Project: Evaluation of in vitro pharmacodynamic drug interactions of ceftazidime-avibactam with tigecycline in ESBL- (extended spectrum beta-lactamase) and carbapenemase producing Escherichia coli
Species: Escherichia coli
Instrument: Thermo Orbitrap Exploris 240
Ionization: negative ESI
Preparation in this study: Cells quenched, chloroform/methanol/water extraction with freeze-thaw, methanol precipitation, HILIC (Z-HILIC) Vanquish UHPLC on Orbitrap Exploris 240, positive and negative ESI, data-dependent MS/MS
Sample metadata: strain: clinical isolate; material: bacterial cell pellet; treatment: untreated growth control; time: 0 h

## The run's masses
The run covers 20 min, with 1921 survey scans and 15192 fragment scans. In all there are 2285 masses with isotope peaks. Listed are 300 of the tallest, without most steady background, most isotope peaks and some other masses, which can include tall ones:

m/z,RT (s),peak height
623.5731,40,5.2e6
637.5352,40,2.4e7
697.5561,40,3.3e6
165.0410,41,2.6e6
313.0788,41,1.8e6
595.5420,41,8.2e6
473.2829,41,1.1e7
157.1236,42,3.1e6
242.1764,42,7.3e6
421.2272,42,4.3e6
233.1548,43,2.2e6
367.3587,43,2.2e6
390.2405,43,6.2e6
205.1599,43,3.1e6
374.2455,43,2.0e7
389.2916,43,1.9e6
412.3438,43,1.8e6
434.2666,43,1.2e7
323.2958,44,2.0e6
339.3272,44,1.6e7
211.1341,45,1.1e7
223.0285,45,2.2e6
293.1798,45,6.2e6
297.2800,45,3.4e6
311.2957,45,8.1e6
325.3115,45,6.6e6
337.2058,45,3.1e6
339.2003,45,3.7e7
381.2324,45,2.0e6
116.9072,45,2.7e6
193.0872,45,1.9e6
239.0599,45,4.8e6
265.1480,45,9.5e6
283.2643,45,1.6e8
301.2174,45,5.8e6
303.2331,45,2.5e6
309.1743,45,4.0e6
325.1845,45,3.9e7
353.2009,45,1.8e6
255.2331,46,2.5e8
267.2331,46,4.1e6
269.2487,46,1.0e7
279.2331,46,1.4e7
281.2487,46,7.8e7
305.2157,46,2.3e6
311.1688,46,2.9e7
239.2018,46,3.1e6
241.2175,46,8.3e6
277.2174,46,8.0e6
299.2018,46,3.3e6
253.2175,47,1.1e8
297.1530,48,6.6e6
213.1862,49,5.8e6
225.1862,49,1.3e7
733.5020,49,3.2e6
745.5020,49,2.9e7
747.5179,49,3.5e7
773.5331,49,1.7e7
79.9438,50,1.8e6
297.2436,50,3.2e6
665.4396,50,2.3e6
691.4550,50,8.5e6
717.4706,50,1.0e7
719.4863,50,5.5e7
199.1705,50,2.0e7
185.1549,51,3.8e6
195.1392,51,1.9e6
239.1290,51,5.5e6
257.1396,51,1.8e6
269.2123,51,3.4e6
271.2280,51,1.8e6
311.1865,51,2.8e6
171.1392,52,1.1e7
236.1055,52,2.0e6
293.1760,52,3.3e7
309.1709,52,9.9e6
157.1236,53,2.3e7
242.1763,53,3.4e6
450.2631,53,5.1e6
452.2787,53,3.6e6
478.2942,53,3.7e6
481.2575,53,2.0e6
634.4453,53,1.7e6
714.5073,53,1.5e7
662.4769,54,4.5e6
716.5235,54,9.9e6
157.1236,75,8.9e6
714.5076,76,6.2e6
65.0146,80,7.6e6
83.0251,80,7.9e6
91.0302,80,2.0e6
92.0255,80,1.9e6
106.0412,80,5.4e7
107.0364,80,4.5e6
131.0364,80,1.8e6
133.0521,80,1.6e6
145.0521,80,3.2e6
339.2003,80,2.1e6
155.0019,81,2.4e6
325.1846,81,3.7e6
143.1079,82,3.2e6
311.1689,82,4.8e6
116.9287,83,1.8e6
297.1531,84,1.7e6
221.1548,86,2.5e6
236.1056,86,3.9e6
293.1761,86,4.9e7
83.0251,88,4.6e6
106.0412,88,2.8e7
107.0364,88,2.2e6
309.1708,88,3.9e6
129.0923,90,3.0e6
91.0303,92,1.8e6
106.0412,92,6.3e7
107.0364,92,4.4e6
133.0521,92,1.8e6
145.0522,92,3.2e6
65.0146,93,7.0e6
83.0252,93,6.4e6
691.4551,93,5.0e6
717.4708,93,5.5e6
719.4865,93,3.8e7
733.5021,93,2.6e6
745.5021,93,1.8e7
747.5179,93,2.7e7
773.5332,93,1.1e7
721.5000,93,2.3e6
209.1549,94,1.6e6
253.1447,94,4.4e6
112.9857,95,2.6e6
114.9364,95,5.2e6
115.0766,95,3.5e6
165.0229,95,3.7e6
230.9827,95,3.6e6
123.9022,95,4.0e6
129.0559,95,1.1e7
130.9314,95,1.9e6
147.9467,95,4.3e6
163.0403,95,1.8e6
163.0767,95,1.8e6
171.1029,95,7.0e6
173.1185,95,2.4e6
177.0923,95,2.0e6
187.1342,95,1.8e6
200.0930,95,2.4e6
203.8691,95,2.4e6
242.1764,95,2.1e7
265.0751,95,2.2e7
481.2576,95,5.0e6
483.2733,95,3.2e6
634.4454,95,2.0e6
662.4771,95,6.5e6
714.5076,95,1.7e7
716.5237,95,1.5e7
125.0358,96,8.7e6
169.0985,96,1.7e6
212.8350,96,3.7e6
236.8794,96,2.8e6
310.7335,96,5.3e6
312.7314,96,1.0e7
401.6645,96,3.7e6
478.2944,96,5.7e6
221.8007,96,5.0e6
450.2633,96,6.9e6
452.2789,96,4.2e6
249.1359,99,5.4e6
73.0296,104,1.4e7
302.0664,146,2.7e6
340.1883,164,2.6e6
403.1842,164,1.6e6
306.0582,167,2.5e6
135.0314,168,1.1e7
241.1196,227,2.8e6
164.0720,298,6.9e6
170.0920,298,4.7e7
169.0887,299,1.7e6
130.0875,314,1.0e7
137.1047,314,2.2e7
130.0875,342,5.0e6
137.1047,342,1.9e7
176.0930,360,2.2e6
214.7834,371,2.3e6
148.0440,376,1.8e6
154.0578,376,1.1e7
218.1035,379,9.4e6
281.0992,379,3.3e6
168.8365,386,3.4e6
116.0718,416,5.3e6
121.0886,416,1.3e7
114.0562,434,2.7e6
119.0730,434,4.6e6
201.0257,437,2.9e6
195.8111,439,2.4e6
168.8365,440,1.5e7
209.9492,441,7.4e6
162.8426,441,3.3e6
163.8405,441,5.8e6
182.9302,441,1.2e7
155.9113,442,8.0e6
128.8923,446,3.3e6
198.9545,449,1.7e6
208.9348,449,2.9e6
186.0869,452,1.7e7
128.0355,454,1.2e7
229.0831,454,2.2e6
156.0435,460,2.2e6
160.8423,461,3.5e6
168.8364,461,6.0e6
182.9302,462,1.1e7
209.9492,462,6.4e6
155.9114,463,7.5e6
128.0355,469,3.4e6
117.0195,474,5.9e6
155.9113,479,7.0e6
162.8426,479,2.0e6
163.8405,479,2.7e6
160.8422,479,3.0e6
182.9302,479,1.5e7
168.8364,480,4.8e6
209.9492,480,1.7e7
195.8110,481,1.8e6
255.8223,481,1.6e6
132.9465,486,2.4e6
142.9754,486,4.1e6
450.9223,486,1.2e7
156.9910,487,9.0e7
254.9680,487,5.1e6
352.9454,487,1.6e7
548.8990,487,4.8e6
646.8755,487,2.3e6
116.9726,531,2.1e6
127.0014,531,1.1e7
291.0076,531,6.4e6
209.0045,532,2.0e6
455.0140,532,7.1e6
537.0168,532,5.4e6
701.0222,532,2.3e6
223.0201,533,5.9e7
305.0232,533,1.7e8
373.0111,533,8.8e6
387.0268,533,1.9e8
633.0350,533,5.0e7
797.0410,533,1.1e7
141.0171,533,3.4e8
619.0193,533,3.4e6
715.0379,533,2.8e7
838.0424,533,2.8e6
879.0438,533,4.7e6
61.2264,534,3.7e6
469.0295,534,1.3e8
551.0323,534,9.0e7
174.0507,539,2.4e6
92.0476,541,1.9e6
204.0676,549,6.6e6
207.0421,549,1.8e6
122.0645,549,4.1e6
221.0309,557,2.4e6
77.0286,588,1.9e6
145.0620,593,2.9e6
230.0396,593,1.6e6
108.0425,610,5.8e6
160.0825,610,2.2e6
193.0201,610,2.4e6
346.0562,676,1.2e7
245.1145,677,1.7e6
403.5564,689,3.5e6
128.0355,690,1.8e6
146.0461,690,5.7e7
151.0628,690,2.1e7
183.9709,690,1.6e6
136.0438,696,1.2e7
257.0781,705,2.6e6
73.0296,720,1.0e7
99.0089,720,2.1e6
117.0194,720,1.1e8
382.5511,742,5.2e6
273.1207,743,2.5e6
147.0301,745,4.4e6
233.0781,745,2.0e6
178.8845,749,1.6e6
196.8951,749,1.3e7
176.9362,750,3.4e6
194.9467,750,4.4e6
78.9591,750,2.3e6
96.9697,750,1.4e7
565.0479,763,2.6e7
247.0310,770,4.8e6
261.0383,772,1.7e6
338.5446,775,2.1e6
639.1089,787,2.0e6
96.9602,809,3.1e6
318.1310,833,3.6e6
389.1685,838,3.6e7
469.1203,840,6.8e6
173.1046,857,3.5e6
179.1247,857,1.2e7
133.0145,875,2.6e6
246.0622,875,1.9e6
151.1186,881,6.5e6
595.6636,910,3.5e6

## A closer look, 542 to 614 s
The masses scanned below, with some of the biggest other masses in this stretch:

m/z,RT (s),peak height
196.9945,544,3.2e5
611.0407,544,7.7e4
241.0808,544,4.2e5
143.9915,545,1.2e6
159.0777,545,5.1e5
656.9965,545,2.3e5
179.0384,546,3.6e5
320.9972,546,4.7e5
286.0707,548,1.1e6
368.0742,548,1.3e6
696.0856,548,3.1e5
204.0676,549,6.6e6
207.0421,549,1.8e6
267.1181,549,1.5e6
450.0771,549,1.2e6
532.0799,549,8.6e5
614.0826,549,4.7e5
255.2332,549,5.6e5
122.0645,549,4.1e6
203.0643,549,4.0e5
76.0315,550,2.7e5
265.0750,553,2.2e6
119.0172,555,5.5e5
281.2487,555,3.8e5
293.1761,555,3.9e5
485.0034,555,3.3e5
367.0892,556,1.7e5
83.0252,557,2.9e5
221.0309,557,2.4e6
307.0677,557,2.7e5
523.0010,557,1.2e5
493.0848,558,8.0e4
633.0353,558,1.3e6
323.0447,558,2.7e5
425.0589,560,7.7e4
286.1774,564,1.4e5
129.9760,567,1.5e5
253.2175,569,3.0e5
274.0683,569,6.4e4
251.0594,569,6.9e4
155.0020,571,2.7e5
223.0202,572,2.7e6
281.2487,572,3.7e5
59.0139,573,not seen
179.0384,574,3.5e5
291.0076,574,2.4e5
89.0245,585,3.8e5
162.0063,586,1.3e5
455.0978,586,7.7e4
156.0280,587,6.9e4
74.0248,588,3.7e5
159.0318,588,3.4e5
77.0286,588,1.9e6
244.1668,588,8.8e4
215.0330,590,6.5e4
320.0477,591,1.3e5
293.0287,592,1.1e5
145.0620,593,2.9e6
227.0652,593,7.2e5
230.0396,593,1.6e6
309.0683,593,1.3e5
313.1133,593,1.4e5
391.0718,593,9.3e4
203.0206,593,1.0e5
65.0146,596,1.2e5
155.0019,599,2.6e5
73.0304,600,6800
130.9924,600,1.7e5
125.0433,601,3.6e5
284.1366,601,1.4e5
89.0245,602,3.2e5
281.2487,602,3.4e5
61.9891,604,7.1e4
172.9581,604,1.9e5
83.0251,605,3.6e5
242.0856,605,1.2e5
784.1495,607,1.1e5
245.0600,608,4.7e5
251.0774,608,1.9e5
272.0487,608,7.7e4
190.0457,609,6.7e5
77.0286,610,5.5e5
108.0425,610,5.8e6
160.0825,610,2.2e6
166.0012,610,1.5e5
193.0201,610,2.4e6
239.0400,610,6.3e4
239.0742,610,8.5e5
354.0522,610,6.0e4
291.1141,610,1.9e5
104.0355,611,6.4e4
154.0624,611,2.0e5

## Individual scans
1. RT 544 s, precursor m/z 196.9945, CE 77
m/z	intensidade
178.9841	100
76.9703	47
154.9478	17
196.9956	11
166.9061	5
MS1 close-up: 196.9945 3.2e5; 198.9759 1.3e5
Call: Reads as inorganic or metal-containing ion. A better scan would help confirm this. Confidence 0.78.

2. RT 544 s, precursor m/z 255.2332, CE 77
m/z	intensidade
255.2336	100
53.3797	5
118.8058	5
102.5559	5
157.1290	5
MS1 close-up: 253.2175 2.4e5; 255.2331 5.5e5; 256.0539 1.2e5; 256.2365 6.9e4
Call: Tentative composition C16H31O2-. A better scan would help confirm this.

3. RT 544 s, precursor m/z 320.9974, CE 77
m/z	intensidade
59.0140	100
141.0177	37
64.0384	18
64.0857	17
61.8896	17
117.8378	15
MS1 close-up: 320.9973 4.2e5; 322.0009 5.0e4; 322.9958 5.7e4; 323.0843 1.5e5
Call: Probably not a sample metabolite as such: salt cluster ion, C8H12O8Na2K-. A better scan would help confirm this. Confidence 0.95.

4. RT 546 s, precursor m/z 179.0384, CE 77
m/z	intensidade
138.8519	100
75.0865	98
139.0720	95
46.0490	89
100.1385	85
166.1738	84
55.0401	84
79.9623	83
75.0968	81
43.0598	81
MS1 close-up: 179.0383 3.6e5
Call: Tentative composition C6H11O4S-. A better scan would help confirm this. Much of the strong signal is not assigned to this ion.

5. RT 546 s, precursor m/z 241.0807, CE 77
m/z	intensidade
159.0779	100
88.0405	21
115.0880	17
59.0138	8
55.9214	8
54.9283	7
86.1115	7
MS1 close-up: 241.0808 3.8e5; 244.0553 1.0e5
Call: Formula: undetermined. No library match.

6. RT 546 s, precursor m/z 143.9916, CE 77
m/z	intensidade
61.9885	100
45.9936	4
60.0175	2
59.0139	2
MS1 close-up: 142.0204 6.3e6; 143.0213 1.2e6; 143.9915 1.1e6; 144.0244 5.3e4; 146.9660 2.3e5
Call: Probably not a sample metabolite as such: salt cluster ion, C2H3NO5Na-. Confidence 0.97.

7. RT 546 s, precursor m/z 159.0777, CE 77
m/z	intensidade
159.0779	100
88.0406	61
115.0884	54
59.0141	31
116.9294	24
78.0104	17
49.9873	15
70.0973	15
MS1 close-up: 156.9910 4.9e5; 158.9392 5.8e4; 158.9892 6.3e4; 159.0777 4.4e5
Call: [M-H]- of C6H12N2O3; a weak lead is alanyl-L-alanine, CC(N)C(=O)NC(C)C(=O)O or something close to it. Confidence 0.53. Likely class: Carboxylic acids and derivatives.
Peak formulas, by exact mass:
- 59.0141: C2H3O2- (C4H8N2O lost)
- 88.0406: C3H6NO2- (C3H5NO lost)
- 115.0884: C5H11N2O- (CO2 lost)
- 159.0779: precursor
Ranked candidates for C6H12N2O3 [M-H]-:
- alanyl-L-alanine, CC(N)C(=O)NC(C)C(=O)O: 0.47
- not listed: 0.53

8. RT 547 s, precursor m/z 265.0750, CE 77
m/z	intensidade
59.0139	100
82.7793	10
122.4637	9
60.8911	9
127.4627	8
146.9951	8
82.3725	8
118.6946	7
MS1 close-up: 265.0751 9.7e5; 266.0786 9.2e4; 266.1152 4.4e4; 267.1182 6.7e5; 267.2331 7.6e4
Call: Composition C10H17O6S-; not identified further. A better scan would help confirm this. Confidence 0.91.
Peak formulas, by exact mass:
- 59.0139: C2H3O2-

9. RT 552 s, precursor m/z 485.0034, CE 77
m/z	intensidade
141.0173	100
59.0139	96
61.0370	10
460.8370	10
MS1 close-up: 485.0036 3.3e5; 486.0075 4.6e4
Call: Probably not a sample metabolite as such: salt cluster ion, C12H18O12Na4K-. A better scan would help confirm this. Confidence 0.80.

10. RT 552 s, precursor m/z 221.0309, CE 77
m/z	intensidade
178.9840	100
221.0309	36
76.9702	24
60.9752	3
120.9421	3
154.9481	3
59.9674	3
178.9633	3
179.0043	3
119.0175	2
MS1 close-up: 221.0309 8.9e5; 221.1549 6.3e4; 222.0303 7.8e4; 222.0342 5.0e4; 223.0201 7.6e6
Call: Reads as inorganic or metal-containing ion. Confidence 0.80.

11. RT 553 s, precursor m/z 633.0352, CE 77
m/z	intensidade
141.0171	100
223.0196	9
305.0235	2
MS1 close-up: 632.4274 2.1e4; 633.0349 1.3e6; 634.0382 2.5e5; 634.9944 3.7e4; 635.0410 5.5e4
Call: Probably not a sample metabolite as such: salt cluster ion, C16H24O16Na7-. Confidence 0.73.

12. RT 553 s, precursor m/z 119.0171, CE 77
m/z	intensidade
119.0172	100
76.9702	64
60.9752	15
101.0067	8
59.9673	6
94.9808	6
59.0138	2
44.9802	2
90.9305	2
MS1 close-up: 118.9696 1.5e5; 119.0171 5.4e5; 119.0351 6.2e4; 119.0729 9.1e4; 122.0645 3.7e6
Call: Tentative composition C4H7O2S-. Confidence 0.51. Likely class: Sulfonyls.
Peak formulas, by exact mass:
- 60.9752: CHOS- (C3H6O lost)
- 76.9702: CHO2S- (C3H6 lost)
- 101.0067: C4H5OS- (H2O lost)
- 119.0172: precursor

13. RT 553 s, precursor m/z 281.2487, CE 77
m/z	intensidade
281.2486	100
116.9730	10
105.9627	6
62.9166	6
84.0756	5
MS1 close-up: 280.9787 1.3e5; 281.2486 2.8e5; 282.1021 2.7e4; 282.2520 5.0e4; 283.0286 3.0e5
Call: Composition C18H33O2-; not identified further.

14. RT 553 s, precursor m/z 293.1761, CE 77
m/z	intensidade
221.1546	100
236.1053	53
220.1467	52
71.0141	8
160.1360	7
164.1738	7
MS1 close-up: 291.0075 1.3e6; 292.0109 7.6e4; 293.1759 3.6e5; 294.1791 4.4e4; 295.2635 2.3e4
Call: Level 4: C17H25O4-.
Peak formulas, by exact mass:
- 71.0141: C3H3O2-
- 220.1467: C14H20O2-•
- 221.1546: C14H21O2- (C3H4O2 lost)
- 236.1053: C13H16O4-•

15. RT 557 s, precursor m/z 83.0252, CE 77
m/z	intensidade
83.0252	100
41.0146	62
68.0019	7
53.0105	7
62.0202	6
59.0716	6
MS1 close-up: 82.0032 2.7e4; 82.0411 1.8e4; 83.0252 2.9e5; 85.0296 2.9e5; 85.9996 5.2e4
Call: C3H3N2O-; most likely C3H4N2O as [M-H]-. No structure assigned. Confidence 0.98.
Peak formulas, by exact mass:
- 68.0019: C2N2O-•
- 83.0252: precursor
Ranked candidates for C3H4N2O [M-H]-:
- N-cyanoacetamide, CC(=O)NC#N: 0.18
- not listed: 0.82

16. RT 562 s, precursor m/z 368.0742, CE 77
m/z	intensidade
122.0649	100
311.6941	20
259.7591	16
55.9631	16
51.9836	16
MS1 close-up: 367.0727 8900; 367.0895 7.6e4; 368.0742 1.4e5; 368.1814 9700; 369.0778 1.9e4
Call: Reads as inorganic or metal-containing ion. Confidence 0.65.

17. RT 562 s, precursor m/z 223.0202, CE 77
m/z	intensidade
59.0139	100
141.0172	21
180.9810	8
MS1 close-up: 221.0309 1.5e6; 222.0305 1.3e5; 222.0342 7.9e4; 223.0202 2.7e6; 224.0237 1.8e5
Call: Probably not a sample metabolite as such: salt cluster ion, C6H9O6Na2-. Confidence 0.97.

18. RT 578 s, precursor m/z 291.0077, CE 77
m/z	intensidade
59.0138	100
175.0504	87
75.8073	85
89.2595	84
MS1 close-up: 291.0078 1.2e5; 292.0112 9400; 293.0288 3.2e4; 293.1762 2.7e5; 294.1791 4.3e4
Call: Composition C7H14Cl2N2O4P-; not identified further. A better scan would help confirm this.

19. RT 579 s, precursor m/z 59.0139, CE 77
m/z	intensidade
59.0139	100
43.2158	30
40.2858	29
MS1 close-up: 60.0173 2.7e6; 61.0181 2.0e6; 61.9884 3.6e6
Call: Composition C2H3O2-; not identified further. A better scan would help confirm this.

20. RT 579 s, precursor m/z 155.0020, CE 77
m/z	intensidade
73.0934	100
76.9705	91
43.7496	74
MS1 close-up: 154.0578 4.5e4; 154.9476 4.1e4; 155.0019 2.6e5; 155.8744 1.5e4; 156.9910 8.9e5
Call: Tentative composition C3H7O5S-. A better scan would help confirm this.

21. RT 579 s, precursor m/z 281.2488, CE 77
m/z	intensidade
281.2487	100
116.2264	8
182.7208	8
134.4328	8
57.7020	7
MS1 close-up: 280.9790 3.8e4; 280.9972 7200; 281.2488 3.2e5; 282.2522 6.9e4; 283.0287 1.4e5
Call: Composition C18H33O2-; not identified further. A better scan would help confirm this.

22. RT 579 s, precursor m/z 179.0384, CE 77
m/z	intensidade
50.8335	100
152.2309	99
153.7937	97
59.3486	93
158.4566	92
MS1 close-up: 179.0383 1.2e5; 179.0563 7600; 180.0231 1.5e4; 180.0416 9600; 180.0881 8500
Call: Tentative composition C6H11O4S-. A better scan would help confirm this. Much of the strong signal is not assigned to this ion.

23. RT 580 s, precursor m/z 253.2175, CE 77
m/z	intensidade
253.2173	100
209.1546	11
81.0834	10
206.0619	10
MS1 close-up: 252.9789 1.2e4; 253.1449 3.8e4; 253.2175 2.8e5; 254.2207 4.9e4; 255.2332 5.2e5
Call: C16H29O2-; most likely C16H30O2 as [M-H]-. No structure assigned.

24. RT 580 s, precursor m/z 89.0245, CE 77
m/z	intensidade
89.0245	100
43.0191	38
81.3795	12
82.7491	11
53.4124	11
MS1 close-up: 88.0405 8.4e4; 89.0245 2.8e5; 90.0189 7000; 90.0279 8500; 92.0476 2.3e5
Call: Composition C3H5O3-; not identified further. A better scan would help confirm this. Confidence 0.98.
Peak formulas, by exact mass:
- 43.0191: C2H3O- (CH2O2 lost)
- 89.0245: precursor

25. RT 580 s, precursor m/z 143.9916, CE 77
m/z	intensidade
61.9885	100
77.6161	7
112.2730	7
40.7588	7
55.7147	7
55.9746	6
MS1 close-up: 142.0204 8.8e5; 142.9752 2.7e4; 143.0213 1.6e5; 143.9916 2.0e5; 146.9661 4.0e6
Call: Probably not a sample metabolite as such: salt cluster ion, C2H3NO5Na-. A better scan would help confirm this. Confidence 0.95.

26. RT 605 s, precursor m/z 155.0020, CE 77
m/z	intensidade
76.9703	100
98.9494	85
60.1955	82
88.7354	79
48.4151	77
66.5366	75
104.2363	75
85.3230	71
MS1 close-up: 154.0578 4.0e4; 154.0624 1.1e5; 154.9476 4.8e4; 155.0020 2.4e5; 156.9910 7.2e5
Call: Tentative composition C3H7O5S-. A better scan would help confirm this. Much of the strong signal is not assigned to this ion.

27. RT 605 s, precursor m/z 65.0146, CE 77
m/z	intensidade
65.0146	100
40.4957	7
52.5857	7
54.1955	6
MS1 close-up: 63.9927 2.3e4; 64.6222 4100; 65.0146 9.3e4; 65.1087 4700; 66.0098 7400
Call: Composition C3HN2-; not identified further. A better scan would help confirm this.

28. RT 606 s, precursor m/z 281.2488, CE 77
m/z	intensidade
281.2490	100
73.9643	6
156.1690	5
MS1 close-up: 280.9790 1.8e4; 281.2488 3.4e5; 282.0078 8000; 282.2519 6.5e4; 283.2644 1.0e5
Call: Composition C18H33O2-; not identified further. A better scan would help confirm this.

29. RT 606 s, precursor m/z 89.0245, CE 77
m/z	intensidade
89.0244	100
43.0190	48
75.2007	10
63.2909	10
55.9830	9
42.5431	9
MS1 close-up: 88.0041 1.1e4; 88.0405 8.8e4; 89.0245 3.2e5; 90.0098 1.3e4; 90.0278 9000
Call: Composition C3H5O3-; not identified further. A better scan would help confirm this. Confidence 0.98.
Peak formulas, by exact mass:
- 43.0190: C2H3O- (CH2O2 lost)
- 89.0244: precursor

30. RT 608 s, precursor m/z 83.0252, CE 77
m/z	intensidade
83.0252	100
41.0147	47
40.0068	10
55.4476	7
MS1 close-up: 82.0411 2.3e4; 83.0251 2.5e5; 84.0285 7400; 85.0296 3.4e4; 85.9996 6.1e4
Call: C3H3N2O-; most likely C3H4N2O as [M-H]-. No structure assigned. Confidence 0.98.
Ranked candidates for C3H4N2O [M-H]-:
- N-cyanoacetamide, CC(=O)NC#N: 0.45
- not listed: 0.55

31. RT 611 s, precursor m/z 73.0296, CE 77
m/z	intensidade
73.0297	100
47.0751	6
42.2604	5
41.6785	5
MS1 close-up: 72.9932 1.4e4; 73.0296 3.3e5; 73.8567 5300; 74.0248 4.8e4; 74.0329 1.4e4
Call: Tentative composition C3H5O2-. A better scan would help confirm this.

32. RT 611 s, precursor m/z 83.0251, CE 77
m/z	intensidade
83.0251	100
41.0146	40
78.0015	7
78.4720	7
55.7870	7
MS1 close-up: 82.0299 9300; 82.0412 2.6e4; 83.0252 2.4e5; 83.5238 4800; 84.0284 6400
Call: C3H3N2O-; most likely C3H4N2O as [M-H]-. No structure assigned. A better scan would help confirm this. Confidence 0.73.
Ranked candidates for C3H4N2O [M-H]-:
- 1,3-Dihydroimidazol-2-one, O=c1[nH]cc[nH]1: 0.26
- Cyanoacetamide, N#CCC(N)=O: 0.06
- not listed: 0.68

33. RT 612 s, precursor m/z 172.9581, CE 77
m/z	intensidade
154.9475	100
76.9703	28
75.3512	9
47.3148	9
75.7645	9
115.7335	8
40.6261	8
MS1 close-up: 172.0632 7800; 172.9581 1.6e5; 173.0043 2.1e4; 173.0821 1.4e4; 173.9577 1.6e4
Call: Composition C2H5O5S2-; not identified further. A better scan would help confirm this. Confidence 0.92.
Peak formulas, by exact mass:
- 76.9703: CHO2S- (CH4O3S lost)
- 154.9475: C2H3O4S2- (H2O lost)

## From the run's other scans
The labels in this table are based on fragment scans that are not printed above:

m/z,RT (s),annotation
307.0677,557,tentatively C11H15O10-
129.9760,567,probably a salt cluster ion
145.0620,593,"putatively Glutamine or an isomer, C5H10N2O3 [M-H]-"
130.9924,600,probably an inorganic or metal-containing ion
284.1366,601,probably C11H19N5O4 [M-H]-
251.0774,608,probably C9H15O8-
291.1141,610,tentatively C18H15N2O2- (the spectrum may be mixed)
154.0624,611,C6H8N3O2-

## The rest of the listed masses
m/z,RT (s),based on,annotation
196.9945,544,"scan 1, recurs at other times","probably an inorganic or metal-containing ion (perhaps background, or a peak's tail)"
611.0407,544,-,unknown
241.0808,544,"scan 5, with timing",probably [M-H+CH3COONa]- of the molecule that gives 159.0777 (tentatively alanyl-L-alanine or an isomer)
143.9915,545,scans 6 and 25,probably a salt cluster ion
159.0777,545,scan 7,"tentatively alanyl-L-alanine or an isomer, C6H12N2O3 [M-H]-"
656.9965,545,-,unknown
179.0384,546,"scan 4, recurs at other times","tentatively C6H11O4S- (the spectrum may be mixed) (perhaps background, or a peak's tail)"
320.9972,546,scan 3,probably a salt cluster ion
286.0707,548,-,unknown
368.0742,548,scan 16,probably an inorganic or metal-containing ion
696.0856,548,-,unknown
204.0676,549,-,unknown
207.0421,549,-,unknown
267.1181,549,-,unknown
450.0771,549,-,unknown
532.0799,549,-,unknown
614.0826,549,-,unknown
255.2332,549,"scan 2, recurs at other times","tentatively C16H31O2- (perhaps background, or a peak's tail)"
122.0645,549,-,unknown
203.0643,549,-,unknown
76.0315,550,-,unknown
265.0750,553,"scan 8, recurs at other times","probably C10H17O6S- (perhaps background, or a peak's tail)"
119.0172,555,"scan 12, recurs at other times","tentatively C4H7O2S- (perhaps background, or a peak's tail)"
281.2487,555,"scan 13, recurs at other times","probably C18H33O2- (perhaps background, or a peak's tail)"
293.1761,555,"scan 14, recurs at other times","C17H25O4- (perhaps background, or a peak's tail)"
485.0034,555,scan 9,probably a salt cluster ion
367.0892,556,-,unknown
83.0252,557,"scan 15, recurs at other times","probably C3H4N2O [M-H]- (perhaps background, or a peak's tail)"
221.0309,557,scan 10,probably an inorganic or metal-containing ion
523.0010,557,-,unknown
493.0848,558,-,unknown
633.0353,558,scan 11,probably a salt cluster ion
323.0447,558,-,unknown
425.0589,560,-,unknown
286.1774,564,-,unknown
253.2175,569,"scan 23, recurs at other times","probably C16H30O2 [M-H]- (perhaps background, or a peak's tail)"
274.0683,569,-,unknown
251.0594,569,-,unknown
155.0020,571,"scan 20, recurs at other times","tentatively C3H7O5S- (perhaps background, or a peak's tail)"
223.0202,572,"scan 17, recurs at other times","probably a salt cluster ion (perhaps background, or a peak's tail)"
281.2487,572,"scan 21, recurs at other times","probably C18H33O2- (perhaps background, or a peak's tail)"
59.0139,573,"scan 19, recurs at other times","probably C2H3O2- (not in the survey scan, so doubtful) (perhaps background, or a peak's tail)"
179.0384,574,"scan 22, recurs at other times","tentatively C6H11O4S- (the spectrum may be mixed) (perhaps background, or a peak's tail)"
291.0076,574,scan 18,probably C7H14Cl2N2O4P-
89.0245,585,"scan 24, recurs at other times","probably C3H5O3- (perhaps background, or a peak's tail)"
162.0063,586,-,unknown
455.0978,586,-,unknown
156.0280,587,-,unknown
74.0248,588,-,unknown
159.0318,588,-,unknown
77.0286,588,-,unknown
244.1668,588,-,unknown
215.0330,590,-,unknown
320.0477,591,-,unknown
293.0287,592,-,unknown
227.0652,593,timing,probably [M-H+CH3COONa]- of the molecule that gives 145.0620 (putatively Glutamine or an isomer)
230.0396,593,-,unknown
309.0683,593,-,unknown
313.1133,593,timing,probably [2M+Na-2H]- of the molecule that gives 145.0620 (putatively Glutamine or an isomer)
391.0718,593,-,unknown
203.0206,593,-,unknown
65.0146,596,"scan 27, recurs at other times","probably C3HN2- (perhaps background, or a peak's tail)"
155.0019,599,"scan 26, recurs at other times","tentatively C3H7O5S- (the spectrum may be mixed) (perhaps background, or a peak's tail)"
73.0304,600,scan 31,tentatively C3H5O2-
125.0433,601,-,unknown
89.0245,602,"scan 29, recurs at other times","probably C3H5O3- (perhaps background, or a peak's tail)"
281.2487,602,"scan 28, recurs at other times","probably C18H33O2- (perhaps background, or a peak's tail)"
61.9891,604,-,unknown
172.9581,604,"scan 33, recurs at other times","probably C2H5O5S2- (perhaps background, or a peak's tail)"
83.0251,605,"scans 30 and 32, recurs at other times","probably C3H4N2O [M-H]- (perhaps background, or a peak's tail)"
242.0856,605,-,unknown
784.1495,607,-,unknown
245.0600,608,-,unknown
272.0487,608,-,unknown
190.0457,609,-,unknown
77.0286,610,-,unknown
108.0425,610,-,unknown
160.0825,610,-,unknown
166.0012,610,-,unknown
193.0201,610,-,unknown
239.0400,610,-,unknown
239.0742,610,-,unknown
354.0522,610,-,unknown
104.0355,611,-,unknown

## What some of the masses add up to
- At 545 s, 2 masses probably come from one molecule, tentatively alanyl-L-alanine or an isomer (C6H12N2O3): 159.0777 [M-H]- and 241.0808 [M-H+CH3COONa]-.
- At 593 s, 3 masses probably come from one molecule, putatively Glutamine or an isomer (C5H10N2O3): 145.0620 [M-H]-, 227.0652 [M-H+CH3COONa]- and 313.1133 [2M+Na-2H]-.